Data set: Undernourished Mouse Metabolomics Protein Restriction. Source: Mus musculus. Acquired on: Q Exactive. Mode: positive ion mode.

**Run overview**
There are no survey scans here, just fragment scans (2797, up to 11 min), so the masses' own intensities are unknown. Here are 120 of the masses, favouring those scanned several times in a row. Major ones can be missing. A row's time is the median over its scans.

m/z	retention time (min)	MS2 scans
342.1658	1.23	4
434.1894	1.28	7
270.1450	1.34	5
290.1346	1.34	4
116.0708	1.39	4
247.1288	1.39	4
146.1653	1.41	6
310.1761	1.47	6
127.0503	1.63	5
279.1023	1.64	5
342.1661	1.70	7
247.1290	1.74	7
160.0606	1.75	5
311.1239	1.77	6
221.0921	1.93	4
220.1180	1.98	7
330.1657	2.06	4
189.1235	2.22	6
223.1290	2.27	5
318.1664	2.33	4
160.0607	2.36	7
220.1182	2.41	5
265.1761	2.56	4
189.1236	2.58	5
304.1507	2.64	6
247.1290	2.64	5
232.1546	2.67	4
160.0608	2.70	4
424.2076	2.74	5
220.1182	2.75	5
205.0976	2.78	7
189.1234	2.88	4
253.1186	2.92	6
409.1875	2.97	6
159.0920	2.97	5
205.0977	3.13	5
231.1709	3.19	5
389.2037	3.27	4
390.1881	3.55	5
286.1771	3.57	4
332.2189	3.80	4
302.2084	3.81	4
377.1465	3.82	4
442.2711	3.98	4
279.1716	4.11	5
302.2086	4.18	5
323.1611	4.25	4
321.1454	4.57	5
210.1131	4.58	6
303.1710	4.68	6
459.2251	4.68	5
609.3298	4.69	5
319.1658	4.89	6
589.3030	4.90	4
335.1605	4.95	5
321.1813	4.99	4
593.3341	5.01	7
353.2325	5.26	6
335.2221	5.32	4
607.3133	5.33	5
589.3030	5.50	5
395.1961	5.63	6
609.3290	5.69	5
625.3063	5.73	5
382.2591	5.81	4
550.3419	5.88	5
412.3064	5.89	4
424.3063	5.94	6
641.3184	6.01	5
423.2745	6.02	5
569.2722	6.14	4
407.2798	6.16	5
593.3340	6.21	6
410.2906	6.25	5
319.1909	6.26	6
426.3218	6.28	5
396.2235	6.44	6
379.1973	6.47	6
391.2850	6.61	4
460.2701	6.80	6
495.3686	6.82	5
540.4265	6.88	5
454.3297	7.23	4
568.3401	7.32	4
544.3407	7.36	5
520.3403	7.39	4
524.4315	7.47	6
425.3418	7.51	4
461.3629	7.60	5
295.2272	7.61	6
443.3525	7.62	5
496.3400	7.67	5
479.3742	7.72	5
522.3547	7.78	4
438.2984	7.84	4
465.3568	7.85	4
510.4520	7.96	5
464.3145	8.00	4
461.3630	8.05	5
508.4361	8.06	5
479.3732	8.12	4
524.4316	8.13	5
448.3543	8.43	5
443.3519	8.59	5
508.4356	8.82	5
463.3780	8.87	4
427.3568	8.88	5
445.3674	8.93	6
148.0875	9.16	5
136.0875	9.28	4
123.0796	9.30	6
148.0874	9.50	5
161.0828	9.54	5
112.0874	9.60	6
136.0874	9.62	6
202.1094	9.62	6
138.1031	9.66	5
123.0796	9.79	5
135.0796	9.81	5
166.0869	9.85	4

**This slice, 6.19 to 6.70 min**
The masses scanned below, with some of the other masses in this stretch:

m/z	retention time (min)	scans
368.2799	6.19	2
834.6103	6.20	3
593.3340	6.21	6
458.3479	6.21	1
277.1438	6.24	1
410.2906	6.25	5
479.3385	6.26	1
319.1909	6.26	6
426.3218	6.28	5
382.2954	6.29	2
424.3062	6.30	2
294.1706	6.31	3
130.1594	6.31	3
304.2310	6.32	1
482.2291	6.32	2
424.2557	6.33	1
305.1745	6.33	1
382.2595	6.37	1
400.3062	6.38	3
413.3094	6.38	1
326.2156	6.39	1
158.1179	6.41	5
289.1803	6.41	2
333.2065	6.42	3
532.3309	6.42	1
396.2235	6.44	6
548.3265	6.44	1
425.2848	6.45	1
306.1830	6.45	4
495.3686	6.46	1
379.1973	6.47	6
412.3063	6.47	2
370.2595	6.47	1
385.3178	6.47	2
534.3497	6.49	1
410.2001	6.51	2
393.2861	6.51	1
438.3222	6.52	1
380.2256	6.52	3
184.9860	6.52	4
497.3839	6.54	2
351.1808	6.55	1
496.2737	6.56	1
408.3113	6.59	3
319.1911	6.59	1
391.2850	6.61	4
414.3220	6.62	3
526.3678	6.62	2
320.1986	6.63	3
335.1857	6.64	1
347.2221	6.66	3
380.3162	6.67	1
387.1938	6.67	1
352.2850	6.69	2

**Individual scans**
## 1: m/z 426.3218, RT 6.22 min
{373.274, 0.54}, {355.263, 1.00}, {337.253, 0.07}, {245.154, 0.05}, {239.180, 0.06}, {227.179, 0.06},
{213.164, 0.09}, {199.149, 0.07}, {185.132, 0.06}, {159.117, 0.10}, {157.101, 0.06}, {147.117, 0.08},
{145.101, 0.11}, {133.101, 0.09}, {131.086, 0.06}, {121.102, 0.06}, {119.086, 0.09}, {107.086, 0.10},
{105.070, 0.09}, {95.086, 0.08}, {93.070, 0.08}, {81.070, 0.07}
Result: [M+NH4]+, C24H40O5, CC(CCC(=O)O)C1CCC2C3C(O)CC4CC(O)CCC4(C)C3CC(O)C12C, cholic acid [level 2]. Compound class: Lipids and lipid-like molecules > Steroids and steroid derivatives.
Peak assignments:
  373.274: C24H37O3+ (loss of 2 H2O + NH3)
  355.263: C24H35O2+
  337.253: C24H33O+
  227.179: C17H23+
  213.164: C16H21+
  199.149: C15H19+
  185.132: C14H17+
  159.117: C12H15+
  157.101: C12H13+
  147.117: C11H15+
  145.101: C11H13+
  133.101: C10H13+
  131.086: C10H11+
  121.102: C9H13+
  119.086: C9H11+
  107.086: C8H11+
  105.070: C8H9+
  95.086: C7H11+
  93.070: C7H9+
  81.070: C6H9+

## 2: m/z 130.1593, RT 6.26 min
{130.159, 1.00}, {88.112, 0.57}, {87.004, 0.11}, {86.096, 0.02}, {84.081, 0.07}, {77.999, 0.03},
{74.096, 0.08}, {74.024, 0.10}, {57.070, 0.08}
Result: Composition C8H20N+; not identified further. (p = 1.00). Likely class: Organonitrogen compounds.
Peak assignments:
  130.159: precursor
  88.112: C5H14N+ (loss of C3H6)
  86.096: C5H12N+ (loss of C3H8)
  74.096: C4H12N+ (loss of C4H8)
  57.070: C4H9+ (loss of C4H11N)

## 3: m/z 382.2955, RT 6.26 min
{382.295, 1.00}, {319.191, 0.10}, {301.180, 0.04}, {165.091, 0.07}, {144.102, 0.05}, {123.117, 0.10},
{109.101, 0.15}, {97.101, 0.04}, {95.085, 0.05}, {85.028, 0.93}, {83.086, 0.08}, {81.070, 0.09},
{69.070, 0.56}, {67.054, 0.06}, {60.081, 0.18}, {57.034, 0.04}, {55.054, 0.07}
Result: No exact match. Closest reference: CAR 18:2 ([M+H]+ 424.3421), shifted by -42.0470 (-C3H6). So [M+H]+ of C22H39NO4. Reads as C3H6 fewer (shorter chain). The scaffold is a hypothesis.
Peak assignments:
  382.295: precursor
  144.102: C7H14NO2+
  123.117: C9H15+
  109.101: C8H13+
  97.101: C7H13+
  95.085: C7H11+
  85.028: C4H5O2+
  83.086: C6H11+
  81.070: C6H9+
  69.070: C5H9+
  67.054: C5H7+
  60.081: C3H10N+
  57.034: C3H5O+
  55.054: C4H7+

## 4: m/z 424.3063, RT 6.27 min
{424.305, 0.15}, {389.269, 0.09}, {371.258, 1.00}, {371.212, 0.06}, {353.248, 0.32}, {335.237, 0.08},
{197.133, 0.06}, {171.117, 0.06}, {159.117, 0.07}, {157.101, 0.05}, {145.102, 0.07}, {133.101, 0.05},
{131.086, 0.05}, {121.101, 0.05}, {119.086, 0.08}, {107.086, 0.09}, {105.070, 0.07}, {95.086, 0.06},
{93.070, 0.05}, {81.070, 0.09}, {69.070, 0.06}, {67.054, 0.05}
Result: Formula C24H38O5, ion [M+NH4]+. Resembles 3-Dehydrocholic acid (C1(O)CC2CC(=O)CCC2(C)C2CC(O)C3(C)C(C(C)CCC(=O)O)CCC3C12) but not peak for peak; possibly an isomer. Compound class: Lipids and lipid-like molecules / Steroids and steroid derivatives.
Peak assignments:
  424.305: precursor
  371.258: C24H35O3+ (loss of 2 H2O + NH3)
  353.248: C24H33O2+
  335.237: C24H31O+
  197.133: C15H17+
  171.117: C13H15+
  159.117: C12H15+
  157.101: C12H13+
  145.102: C11H13+
  133.101: C10H13+
  131.086: C10H11+
  121.101: C9H13+
  119.086: C9H11+
  107.086: C8H11+
  105.070: C8H9+
  95.086: C7H11+
  93.070: C7H9+
  81.070: C6H9+
  67.054: C5H7+

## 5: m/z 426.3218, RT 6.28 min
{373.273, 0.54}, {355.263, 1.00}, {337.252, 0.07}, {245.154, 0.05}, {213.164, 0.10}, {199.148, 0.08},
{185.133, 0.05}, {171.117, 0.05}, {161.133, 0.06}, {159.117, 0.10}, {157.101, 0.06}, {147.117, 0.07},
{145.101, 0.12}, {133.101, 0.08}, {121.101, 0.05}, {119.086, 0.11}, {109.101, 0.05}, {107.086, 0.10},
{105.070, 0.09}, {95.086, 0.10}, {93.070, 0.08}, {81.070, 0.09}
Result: [M+NH4]+ of cholic acid (C24H40O5); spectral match. CC(CCC(=O)O)C1CCC2C3C(O)CC4CC(O)CCC4(C)C3CC(O)C12C. Class: Steroids and steroid derivatives.
Peak assignments:
  373.273: C24H37O3+ (loss of 2 H2O + NH3)
  355.263: C24H35O2+
  337.252: C24H33O+
  213.164: C16H21+
  199.148: C15H19+
  185.133: C14H17+
  171.117: C13H15+
  161.133: C12H17+
  159.117: C12H15+
  157.101: C12H13+
  147.117: C11H15+
  145.101: C11H13+
  133.101: C10H13+
  121.101: C9H13+
  119.086: C9H11+
  109.101: C8H13+
  107.086: C8H11+
  105.070: C8H9+
  95.086: C7H11+
  93.070: C7H9+
  81.070: C6H9+

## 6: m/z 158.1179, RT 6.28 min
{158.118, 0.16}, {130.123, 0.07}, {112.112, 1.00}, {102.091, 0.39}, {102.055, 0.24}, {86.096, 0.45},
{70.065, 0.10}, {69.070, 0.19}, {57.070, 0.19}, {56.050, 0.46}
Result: Likely formula C8H15NO2 ([M+H]+, ion C8H16NO2+). (p = 0.86).
Peak assignments:
  158.118: precursor
  130.123: C7H16NO+ (loss of CO)
  112.112: C7H14N+ (loss of CH2O2)
  102.091: C5H12NO+ (loss of C3H4O)
  102.055: C4H8NO2+ (loss of C4H8)
  86.096: C5H12N+ (loss of C3H4O2)
  70.065: C4H8N+ (loss of C4H8O2)
  69.070: C5H9+ (loss of C3H7NO2)
  57.070: C4H9+
  56.050: C3H6N+
Possible structures for C8H15NO2 [M+H]+ (probability):
  2-(ethenylamino)-4-methylpentanoic acid, C=CNC(CC(C)C)C(=O)O, p=0.13
  2-methyl-4-(2-methylpropyl)-1,3-oxazolidin-5-one, CC(C)CC1NC(C)OC1=O, p=0.04
  other, p=0.83

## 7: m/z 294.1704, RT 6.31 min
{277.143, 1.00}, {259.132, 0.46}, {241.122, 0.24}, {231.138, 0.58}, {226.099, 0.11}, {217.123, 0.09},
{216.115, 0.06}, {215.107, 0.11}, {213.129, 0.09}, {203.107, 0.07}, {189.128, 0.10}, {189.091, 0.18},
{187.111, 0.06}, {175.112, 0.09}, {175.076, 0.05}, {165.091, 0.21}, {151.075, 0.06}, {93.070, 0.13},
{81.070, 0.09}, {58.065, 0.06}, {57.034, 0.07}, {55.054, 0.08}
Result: Composition C16H24NO4+; not identified further. (p = 1.00).
Peak assignments:
  277.143: C16H21O4+ (loss of NH3)
  259.132: C16H19O3+ (loss of H2O + NH3)
  241.122: C16H17O2+ (loss of 2 H2O + NH3)
  231.138: C15H19O2+ (loss of CH5NO2)
  226.099: C15H14O2+•
  217.123: C14H17O2+ (loss of C2H7NO2)
  215.107: C14H15O2+
  203.107: C13H15O2+ (loss of C3H9NO2)
  189.128: C13H17O+
  189.091: C12H13O2+
  187.111: C13H15O+
  175.112: C12H15O+
  175.076: C11H11O2+
  165.091: C10H13O2+
  151.075: C9H11O2+
  93.070: C7H9+
  81.070: C6H9+
  57.034: C3H5O+
  55.054: C4H7+

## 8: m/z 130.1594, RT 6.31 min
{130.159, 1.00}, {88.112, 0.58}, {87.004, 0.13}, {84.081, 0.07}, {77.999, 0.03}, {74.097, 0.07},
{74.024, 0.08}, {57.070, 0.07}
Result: Composition C8H20N+; not identified further. (p = 1.00). Likely class: Organonitrogen compounds.
Peak assignments:
  130.159: precursor
  88.112: C5H14N+ (loss of C3H6)
  74.097: C4H12N+ (loss of C4H8)
  57.070: C4H9+ (loss of C4H11N)

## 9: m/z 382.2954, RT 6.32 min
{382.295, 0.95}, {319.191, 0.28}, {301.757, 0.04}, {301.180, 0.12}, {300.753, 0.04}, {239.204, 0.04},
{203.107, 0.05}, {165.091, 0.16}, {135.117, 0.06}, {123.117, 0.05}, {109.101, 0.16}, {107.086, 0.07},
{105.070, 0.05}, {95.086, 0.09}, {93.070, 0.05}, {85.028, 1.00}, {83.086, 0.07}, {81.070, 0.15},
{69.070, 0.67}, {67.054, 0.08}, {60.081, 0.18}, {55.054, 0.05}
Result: Composition C22H40NO4+; not identified further. (p = 1.00).
Peak assignments:
  382.295: precursor
  203.107: C13H15O2+
  165.091: C10H13O2+
  135.117: C10H15+
  123.117: C9H15+
  109.101: C8H13+
  107.086: C8H11+
  105.070: C8H9+
  95.086: C7H11+
  93.070: C7H9+
  85.028: C4H5O2+
  83.086: C6H11+
  81.070: C6H9+
  69.070: C5H9+
  67.054: C5H7+
  60.081: C3H10N+
  55.054: C4H7+

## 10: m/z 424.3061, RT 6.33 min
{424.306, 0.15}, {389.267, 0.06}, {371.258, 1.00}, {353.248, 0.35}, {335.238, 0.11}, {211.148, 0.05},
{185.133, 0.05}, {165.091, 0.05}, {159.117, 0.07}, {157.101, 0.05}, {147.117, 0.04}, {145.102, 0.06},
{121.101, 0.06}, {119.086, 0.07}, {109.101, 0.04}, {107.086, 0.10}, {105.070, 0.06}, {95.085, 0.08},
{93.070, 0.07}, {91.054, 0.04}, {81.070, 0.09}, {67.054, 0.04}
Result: Tentative: 3-Dehydrocholic acid (C24H38O5, [M+NH4]+), CC(CCC(=O)O)C1CCC2C3C(O)CC4CC(=O)CCC4(C)C3CC(O)C12C, or a close isomer. Compound class: Lipids and lipid-like molecules / Steroids and steroid derivatives.
Peak assignments:
  424.306: precursor
  371.258: C24H35O3+ (loss of 2 H2O + NH3)
  353.248: C24H33O2+
  335.238: C24H31O+
  211.148: C16H19+
  185.133: C14H17+
  159.117: C12H15+
  157.101: C12H13+
  147.117: C11H15+
  145.102: C11H13+
  121.101: C9H13+
  119.086: C9H11+
  107.086: C8H11+
  105.070: C8H9+
  95.085: C7H11+
  93.070: C7H9+
  81.070: C6H9+
  67.054: C5H7+

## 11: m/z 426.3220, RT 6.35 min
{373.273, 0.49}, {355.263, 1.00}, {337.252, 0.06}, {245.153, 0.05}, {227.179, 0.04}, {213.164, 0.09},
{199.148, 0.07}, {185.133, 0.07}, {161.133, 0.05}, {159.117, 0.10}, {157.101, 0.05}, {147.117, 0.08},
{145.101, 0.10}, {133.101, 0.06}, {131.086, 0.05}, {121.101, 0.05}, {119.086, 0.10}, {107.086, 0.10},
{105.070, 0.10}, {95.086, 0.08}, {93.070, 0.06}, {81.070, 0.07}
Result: [M+NH4]+ of cholic acid (C24H40O5); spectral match. CC(CCC(=O)O)C1CCC2C3C(O)CC4CC(O)CCC4(C)C3CC(O)C12C. Class: Lipids and lipid-like molecules > Steroids and steroid derivatives.
Peak assignments:
  373.273: C24H37O3+ (loss of 2 H2O + NH3)
  355.263: C24H35O2+
  337.252: C24H33O+
  227.179: C17H23+
  213.164: C16H21+
  199.148: C15H19+
  185.133: C14H17+
  161.133: C12H17+
  159.117: C12H15+
  157.101: C12H13+
  147.117: C11H15+
  145.101: C11H13+
  133.101: C10H13+
  131.086: C10H11+
  121.101: C9H13+
  119.086: C9H11+
  107.086: C8H11+
  105.070: C8H9+
  95.086: C7H11+
  93.070: C7H9+
  81.070: C6H9+

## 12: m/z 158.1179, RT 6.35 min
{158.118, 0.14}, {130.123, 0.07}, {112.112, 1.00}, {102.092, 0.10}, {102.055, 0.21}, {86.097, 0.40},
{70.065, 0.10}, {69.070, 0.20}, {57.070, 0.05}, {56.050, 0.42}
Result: Likely formula C8H15NO2 ([M+H]+, ion C8H16NO2+). (p = 0.87).
Peak assignments:
  158.118: precursor
  130.123: C7H16NO+ (loss of CO)
  112.112: C7H14N+ (loss of CH2O2)
  102.092: C5H12NO+ (loss of C3H4O)
  102.055: C4H8NO2+ (loss of C4H8)
  86.097: C5H12N+ (loss of C3H4O2)
  70.065: C4H8N+ (loss of C4H8O2)
  69.070: C5H9+ (loss of C3H7NO2)
  57.070: C4H9+
  56.050: C3H6N+
Possible structures for C8H15NO2 [M+H]+ (probability):
  2-(ethenylamino)-4-methylpentanoic acid, C=CNC(CC(C)C)C(=O)O, p=0.13
  2-methyl-4-(2-methylpropyl)-1,3-oxazolidin-5-one, CC(C)CC1NC(C)OC1=O, p=0.04
  other, p=0.83

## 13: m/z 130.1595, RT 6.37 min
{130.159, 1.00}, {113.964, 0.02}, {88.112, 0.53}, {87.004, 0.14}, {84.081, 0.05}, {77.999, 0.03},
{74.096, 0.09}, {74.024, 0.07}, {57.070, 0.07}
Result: Composition C8H20N+; not identified further. (p = 1.00). Likely class: Organonitrogen compounds.
Peak assignments:
  130.159: precursor
  88.112: C5H14N+ (loss of C3H6)
  74.096: C4H12N+ (loss of C4H8)
  57.070: C4H9+ (loss of C4H11N)

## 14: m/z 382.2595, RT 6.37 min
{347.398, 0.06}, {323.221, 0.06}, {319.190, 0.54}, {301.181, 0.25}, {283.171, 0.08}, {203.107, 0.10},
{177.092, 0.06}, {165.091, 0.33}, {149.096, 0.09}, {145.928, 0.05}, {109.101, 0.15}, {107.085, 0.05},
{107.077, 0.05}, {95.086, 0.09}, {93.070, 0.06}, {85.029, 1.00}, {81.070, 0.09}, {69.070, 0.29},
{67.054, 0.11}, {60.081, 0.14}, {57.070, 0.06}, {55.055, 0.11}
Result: CAR 14:3;O, C21H35NO5, [M+H]+; acylcarnitine by its class-specific fragments.
Peak assignments:
  323.221: C19H31O4+ (loss of C2H5NO)
  319.190: C19H27O4+
  301.181: C19H25O3+
  283.171: C19H23O2+
  203.107: C13H15O2+
  177.092: C11H13O2+
  165.091: C10H13O2+
  149.096: C10H13O+
  109.101: C8H13+
  107.085: C8H11+
  95.086: C7H11+
  93.070: C7H9+
  85.029: C4H5O2+
  81.070: C6H9+
  69.070: C5H9+
  67.054: C5H7+
  60.081: C3H10N+
  57.070: C4H9+
  55.055: C4H7+

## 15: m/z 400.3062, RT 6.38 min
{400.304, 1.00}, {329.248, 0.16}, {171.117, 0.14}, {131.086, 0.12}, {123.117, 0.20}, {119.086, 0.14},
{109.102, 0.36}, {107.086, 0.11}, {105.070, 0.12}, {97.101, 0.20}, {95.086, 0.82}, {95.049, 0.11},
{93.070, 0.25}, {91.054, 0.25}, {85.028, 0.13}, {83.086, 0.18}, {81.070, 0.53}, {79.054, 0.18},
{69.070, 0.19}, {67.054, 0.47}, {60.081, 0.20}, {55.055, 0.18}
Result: Composition C22H42NO5+; not identified further. (p = 0.92).
Peak assignments:
  400.304: precursor
  329.248: C22H33O2+
  171.117: C13H15+
  131.086: C10H11+
  123.117: C9H15+
  119.086: C9H11+
  109.102: C8H13+
  107.086: C8H11+
  105.070: C8H9+
  97.101: C7H13+
  95.086: C7H11+
  95.049: C6H7O+
  93.070: C7H9+
  91.054: C7H7+
  85.028: C4H5O2+
  83.086: C6H11+
  81.070: C6H9+
  79.054: C6H7+
  69.070: C5H9+
  67.054: C5H7+
  60.081: C3H10N+
  55.055: C4H7+

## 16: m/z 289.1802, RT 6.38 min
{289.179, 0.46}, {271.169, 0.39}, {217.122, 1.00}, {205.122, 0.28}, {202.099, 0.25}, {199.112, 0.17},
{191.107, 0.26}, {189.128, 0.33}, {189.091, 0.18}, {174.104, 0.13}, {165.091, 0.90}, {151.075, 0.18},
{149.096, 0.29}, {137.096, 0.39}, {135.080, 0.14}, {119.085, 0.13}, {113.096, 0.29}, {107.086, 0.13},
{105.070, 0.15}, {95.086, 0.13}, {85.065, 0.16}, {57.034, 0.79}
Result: Composition C18H25O3+; not identified further. (p = 0.99).
Peak assignments:
  289.179: precursor
  271.169: C18H23O2+ (loss of H2O)
  217.122: C14H17O2+ (loss of C4H8O)
  205.122: C13H17O2+ (loss of C5H8O)
  202.099: C13H14O2+•
  199.112: C14H15O+ (loss of C4H10O2)
  191.107: C12H15O2+ (loss of C6H10O)
  189.128: C13H17O+
  189.091: C12H13O2+
  174.104: C12H14O+•
  165.091: C10H13O2+
  151.075: C9H11O2+
  149.096: C10H13O+
  137.096: C9H13O+
  135.080: C9H11O+
  119.085: C9H11+
  113.096: C7H13O+
  107.086: C8H11+
  105.070: C8H9+
  95.086: C7H11+
  85.065: C5H9O+
  57.034: C3H5O+

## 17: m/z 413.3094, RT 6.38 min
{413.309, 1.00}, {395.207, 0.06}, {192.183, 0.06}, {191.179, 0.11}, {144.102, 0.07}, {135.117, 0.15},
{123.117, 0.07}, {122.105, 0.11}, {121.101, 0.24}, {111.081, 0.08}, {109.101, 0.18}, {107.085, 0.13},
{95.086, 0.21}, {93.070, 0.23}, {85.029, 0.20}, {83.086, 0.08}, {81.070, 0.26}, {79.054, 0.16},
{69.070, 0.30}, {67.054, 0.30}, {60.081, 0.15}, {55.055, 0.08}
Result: Fragments with one fitting formula: 135.117 C10H15+, 123.117 C9H15+, 121.101 C9H13+, 111.081 C7H11O+, 109.101 C8H13+, 107.085 C8H11+, 95.086 C7H11+, 93.070 C7H9+, 85.029 C4H5O2+, 83.086 C6H11+, 81.070 C6H9+, 79.054 C6H7+, 69.070 C5H9+, 67.054 C5H7+, 60.081 C3H10N+, 55.055 C4H7+. Possible markers: 85.029 (the acylcarnitine marker).

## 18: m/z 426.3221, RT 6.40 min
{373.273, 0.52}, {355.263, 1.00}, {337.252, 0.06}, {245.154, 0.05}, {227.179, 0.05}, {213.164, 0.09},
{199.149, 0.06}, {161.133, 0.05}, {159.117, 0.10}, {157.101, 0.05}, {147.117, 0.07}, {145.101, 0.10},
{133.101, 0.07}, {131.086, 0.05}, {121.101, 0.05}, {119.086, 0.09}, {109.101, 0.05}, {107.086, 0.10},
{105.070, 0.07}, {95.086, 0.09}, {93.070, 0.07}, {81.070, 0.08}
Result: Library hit: cholic acid; C24H40O5; [M+NH4]+; CC(CCC(=O)O)C1CCC2C3C(O)CC4CC(O)CCC4(C)C3CC(O)C12C. Compound class: Lipids and lipid-like molecules / Steroids and steroid derivatives.
Peak assignments:
  373.273: C24H37O3+ (loss of 2 H2O + NH3)
  355.263: C24H35O2+
  337.252: C24H33O+
  227.179: C17H23+
  213.164: C16H21+
  199.149: C15H19+
  161.133: C12H17+
  159.117: C12H15+
  157.101: C12H13+
  147.117: C11H15+
  145.101: C11H13+
  133.101: C10H13+
  131.086: C10H11+
  121.101: C9H13+
  119.086: C9H11+
  109.101: C8H13+
  107.086: C8H11+
  105.070: C8H9+
  95.086: C7H11+
  93.070: C7H9+
  81.070: C6H9+

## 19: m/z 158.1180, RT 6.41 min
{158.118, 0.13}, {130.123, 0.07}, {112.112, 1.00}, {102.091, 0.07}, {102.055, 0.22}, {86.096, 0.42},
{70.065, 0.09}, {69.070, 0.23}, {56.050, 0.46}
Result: Likely formula C8H15NO2 ([M+H]+, ion C8H16NO2+). (p = 0.87).
Peak assignments:
  158.118: precursor
  130.123: C7H16NO+ (loss of CO)
  112.112: C7H14N+ (loss of CH2O2)
  102.091: C5H12NO+ (loss of C3H4O)
  102.055: C4H8NO2+ (loss of C4H8)
  86.096: C5H12N+ (loss of C3H4O2)
  70.065: C4H8N+ (loss of C4H8O2)
  69.070: C5H9+ (loss of C3H7NO2)
  56.050: C3H6N+
Possible structures for C8H15NO2 [M+H]+ (probability):
  2-(ethenylamino)-4-methylpentanoic acid, C=CNC(CC(C)C)C(=O)O, p=0.13
  2-methyl-4-(2-methylpropyl)-1,3-oxazolidin-5-one, CC(C)CC1NC(C)OC1=O, p=0.04
  other, p=0.83

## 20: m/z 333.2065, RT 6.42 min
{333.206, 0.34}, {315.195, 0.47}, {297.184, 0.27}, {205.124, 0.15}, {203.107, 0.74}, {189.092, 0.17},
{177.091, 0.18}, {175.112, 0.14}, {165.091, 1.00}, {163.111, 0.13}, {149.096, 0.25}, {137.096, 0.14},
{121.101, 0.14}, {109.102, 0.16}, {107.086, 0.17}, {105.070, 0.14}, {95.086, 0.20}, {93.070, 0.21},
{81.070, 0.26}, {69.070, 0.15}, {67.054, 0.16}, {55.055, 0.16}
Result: Composition C20H29O4+; not identified further. (p = 1.00).
Peak assignments:
  333.206: precursor
  315.195: C20H27O3+ (loss of H2O)
  297.184: C20H25O2+ (loss of 2 H2O)
  205.124: C13H17O2+
  203.107: C13H15O2+
  189.092: C12H13O2+
  177.091: C11H13O2+
  175.112: C12H15O+
  165.091: C10H13O2+
  163.111: C11H15O+
  149.096: C10H13O+
  137.096: C9H13O+
  121.101: C9H13+
  109.102: C8H13+
  107.086: C8H11+
  105.070: C8H9+
  95.086: C7H11+
  93.070: C7H9+
  81.070: C6H9+
  69.070: C5H9+
  67.054: C5H7+
  55.055: C4H7+

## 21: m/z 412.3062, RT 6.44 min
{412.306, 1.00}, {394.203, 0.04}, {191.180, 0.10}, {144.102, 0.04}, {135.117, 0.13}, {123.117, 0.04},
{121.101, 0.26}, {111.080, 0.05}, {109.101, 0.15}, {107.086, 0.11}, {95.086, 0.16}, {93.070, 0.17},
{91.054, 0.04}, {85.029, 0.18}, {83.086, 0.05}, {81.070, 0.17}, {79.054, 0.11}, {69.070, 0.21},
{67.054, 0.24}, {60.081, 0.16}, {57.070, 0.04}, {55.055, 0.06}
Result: acylcarnitine; CAR 16:2;O; C23H41NO5; [M+H]+. The places of the oxygens and of any double bond are not determined.
Peak assignments:
  412.306: precursor
  191.180: C14H23+
  144.102: C7H14NO2+
  135.117: C10H15+
  123.117: C9H15+
  121.101: C9H13+
  111.080: C7H11O+
  109.101: C8H13+
  107.086: C8H11+
  95.086: C7H11+
  93.070: C7H9+
  91.054: C7H7+
  85.029: C4H5O2+
  83.086: C6H11+
  81.070: C6H9+
  79.054: C6H7+
  69.070: C5H9+
  67.054: C5H7+
  60.081: C3H10N+
  57.070: C4H9+
  55.055: C4H7+

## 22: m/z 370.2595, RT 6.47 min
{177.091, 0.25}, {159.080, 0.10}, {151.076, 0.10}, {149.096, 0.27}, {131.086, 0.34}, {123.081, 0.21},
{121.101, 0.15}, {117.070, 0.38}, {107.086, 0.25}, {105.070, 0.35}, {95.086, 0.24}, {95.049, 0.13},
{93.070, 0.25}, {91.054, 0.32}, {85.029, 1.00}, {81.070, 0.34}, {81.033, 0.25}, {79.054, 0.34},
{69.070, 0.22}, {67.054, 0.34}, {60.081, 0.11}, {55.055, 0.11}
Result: CAR 13:2;O, C20H35NO5, [M+H]+; acylcarnitine by its class-specific fragments.
Peak assignments:
  177.091: C11H13O2+
  159.080: C11H11O+
  151.076: C9H11O2+
  149.096: C10H13O+
  131.086: C10H11+
  123.081: C8H11O+
  121.101: C9H13+
  117.070: C9H9+
  107.086: C8H11+
  105.070: C8H9+
  95.086: C7H11+
  95.049: C6H7O+
  93.070: C7H9+
  91.054: C7H7+
  85.029: C4H5O2+
  81.070: C6H9+
  81.033: C5H5O+
  79.054: C6H7+
  69.070: C5H9+
  67.054: C5H7+
  60.081: C3H10N+
  55.055: C4H7+

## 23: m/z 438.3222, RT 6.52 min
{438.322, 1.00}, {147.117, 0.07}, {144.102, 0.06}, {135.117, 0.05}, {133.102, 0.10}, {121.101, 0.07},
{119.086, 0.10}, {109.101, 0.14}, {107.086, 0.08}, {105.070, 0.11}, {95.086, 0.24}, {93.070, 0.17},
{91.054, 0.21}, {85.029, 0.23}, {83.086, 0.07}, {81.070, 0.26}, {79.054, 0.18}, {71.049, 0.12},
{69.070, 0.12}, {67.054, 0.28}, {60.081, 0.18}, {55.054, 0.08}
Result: Lipid: CAR 18:3;O (C25H43NO5, [M+H]+). Only the carbons, unsaturation and extra oxygens of the chain are known.
Peak assignments:
  438.322: precursor
  147.117: C11H15+
  144.102: C7H14NO2+
  135.117: C10H15+
  133.102: C10H13+
  121.101: C9H13+
  119.086: C9H11+
  109.101: C8H13+
  107.086: C8H11+
  105.070: C8H9+
  95.086: C7H11+
  93.070: C7H9+
  91.054: C7H7+
  85.029: C4H5O2+
  83.086: C6H11+
  81.070: C6H9+
  79.054: C6H7+
  71.049: C4H7O+
  69.070: C5H9+
  67.054: C5H7+
  60.081: C3H10N+
  55.054: C4H7+

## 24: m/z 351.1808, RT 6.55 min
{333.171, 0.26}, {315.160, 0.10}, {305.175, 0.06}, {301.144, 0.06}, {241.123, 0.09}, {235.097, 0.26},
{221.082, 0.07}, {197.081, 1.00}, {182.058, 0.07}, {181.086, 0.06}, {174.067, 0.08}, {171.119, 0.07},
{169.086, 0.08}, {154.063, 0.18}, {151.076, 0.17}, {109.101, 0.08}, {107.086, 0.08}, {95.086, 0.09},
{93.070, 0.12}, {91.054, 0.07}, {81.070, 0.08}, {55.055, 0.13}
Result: Likely formula C19H26O6 ([M+H]+, ion C19H27O6+). (p = 0.75). Likely class: Prenol lipids.
Peak assignments:
  333.171: C19H25O5+ (loss of H2O)
  315.160: C19H23O4+ (loss of 2 H2O)
  305.175: C18H25O4+ (loss of CH2O2)
  301.144: C18H21O4+
  241.123: C16H17O2+
  235.097: C13H15O4+
  221.082: C12H13O4+
  197.081: C10H13O4+
  181.086: C10H13O3+
  169.086: C9H13O3+
  154.063: C8H10O3+•
  151.076: C9H11O2+
  109.101: C8H13+
  107.086: C8H11+
  95.086: C7H11+
  93.070: C7H9+
  91.054: C7H7+
  81.070: C6H9+
  55.055: C4H7+

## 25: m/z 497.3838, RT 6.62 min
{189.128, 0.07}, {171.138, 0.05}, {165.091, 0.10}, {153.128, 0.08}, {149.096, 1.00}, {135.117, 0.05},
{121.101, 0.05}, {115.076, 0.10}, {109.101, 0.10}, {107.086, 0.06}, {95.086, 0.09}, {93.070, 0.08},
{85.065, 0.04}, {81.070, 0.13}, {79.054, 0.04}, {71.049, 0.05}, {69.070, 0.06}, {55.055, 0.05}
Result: Tentative composition C29H53O6+. (p = 0.59).
Peak assignments:
  189.128: C13H17O+
  171.138: C10H19O2+
  165.091: C10H13O2+
  153.128: C10H17O+
  149.096: C10H13O+
  135.117: C10H15+
  121.101: C9H13+
  115.076: C6H11O2+
  109.101: C8H13+
  107.086: C8H11+
  95.086: C7H11+
  93.070: C7H9+
  85.065: C5H9O+
  81.070: C6H9+
  79.054: C6H7+
  71.049: C4H7O+
  69.070: C5H9+
  55.055: C4H7+

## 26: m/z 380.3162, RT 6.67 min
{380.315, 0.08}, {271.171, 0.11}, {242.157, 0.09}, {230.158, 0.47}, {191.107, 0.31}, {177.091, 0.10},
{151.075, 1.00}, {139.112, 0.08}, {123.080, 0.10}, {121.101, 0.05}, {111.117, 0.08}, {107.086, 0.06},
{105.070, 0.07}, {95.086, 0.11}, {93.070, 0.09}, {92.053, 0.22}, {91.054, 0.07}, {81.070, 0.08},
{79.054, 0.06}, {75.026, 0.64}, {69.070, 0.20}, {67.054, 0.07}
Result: Tentative composition C23H42NO3+. Another ion of the same compound would help confirm this. (p = 0.60).
Peak assignments:
  380.315: precursor
  191.107: C12H15O2+
  177.091: C11H13O2+
  151.075: C9H11O2+
  139.112: C9H15O+
  123.080: C8H11O+
  121.101: C9H13+
  111.117: C8H15+
  107.086: C8H11+
  105.070: C8H9+
  95.086: C7H11+
  93.070: C7H9+
  91.054: C7H7+
  81.070: C6H9+
  79.054: C6H7+
  69.070: C5H9+
  67.054: C5H7+

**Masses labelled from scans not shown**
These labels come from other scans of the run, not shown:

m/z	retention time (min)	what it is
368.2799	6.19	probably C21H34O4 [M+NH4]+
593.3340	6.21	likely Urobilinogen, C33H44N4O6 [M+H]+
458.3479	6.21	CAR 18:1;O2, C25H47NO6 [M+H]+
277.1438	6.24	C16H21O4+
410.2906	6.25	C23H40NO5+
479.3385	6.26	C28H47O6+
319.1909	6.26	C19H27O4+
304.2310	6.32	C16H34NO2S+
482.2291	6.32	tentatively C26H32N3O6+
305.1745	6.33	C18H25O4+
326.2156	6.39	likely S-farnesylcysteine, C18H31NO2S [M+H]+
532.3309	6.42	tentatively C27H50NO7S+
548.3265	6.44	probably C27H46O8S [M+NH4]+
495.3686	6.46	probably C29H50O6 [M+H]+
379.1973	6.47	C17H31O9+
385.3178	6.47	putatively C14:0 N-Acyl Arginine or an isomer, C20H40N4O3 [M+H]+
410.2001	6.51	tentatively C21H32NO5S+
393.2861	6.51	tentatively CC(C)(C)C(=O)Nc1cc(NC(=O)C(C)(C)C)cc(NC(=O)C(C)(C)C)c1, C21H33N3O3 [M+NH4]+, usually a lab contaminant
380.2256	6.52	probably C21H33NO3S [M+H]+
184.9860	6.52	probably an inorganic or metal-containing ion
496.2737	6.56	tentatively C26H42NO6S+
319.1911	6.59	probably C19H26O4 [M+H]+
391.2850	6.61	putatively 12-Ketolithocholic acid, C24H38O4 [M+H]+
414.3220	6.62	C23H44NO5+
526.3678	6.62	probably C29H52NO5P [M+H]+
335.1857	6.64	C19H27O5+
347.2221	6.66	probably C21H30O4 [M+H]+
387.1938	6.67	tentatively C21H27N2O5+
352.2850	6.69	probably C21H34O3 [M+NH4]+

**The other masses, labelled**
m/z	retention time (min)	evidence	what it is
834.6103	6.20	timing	probably [2M+NH4]+ of the molecule that gives 426.3218 (putatively cholic acid)
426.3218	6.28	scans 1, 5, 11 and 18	putatively cholic acid, C24H40O5 [M+NH4]+
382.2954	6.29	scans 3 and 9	probably C22H39NO4 [M+H]+
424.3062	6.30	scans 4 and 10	tentatively 3-Dehydrocholic acid or an isomer, C24H38O5 [M+NH4]+
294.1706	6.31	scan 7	C16H24NO4+
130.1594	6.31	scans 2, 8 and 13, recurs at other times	C8H20N+ (perhaps background, or a peak's tail)
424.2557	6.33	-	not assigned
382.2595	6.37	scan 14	CAR 14:3;O, C21H35NO5 [M+H]+
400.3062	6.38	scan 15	C22H42NO5+
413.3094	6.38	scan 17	not assigned
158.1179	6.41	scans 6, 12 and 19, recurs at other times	probably C8H15NO2 [M+H]+ (perhaps background, or a peak's tail)
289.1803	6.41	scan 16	C18H25O3+
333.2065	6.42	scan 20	C20H29O4+
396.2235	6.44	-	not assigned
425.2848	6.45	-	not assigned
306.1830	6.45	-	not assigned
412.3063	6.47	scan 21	CAR 16:2;O, C23H41NO5 [M+H]+
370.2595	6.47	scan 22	CAR 13:2;O, C20H35NO5 [M+H]+
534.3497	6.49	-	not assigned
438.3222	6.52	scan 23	CAR 18:3;O, C25H43NO5 [M+H]+
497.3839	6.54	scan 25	tentatively C29H53O6+
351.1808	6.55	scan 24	probably C19H26O6 [M+H]+
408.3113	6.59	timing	probably [M+NH4]+ of the molecule that gives 391.2850 (putatively 12-Ketolithocholic acid)
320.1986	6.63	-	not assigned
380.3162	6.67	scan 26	tentatively C23H42NO3+

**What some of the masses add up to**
- At 6.28 min, 2 masses probably come from one molecule, putatively cholic acid (C24H40O5): 426.3218 [M+NH4]+ and 834.6103 [2M+NH4]+.
- At 6.61 min, 2 masses probably come from one molecule, putatively 12-Ketolithocholic acid (C24H38O4): 391.2850 [M+H]+ and 408.3113 [M+NH4]+.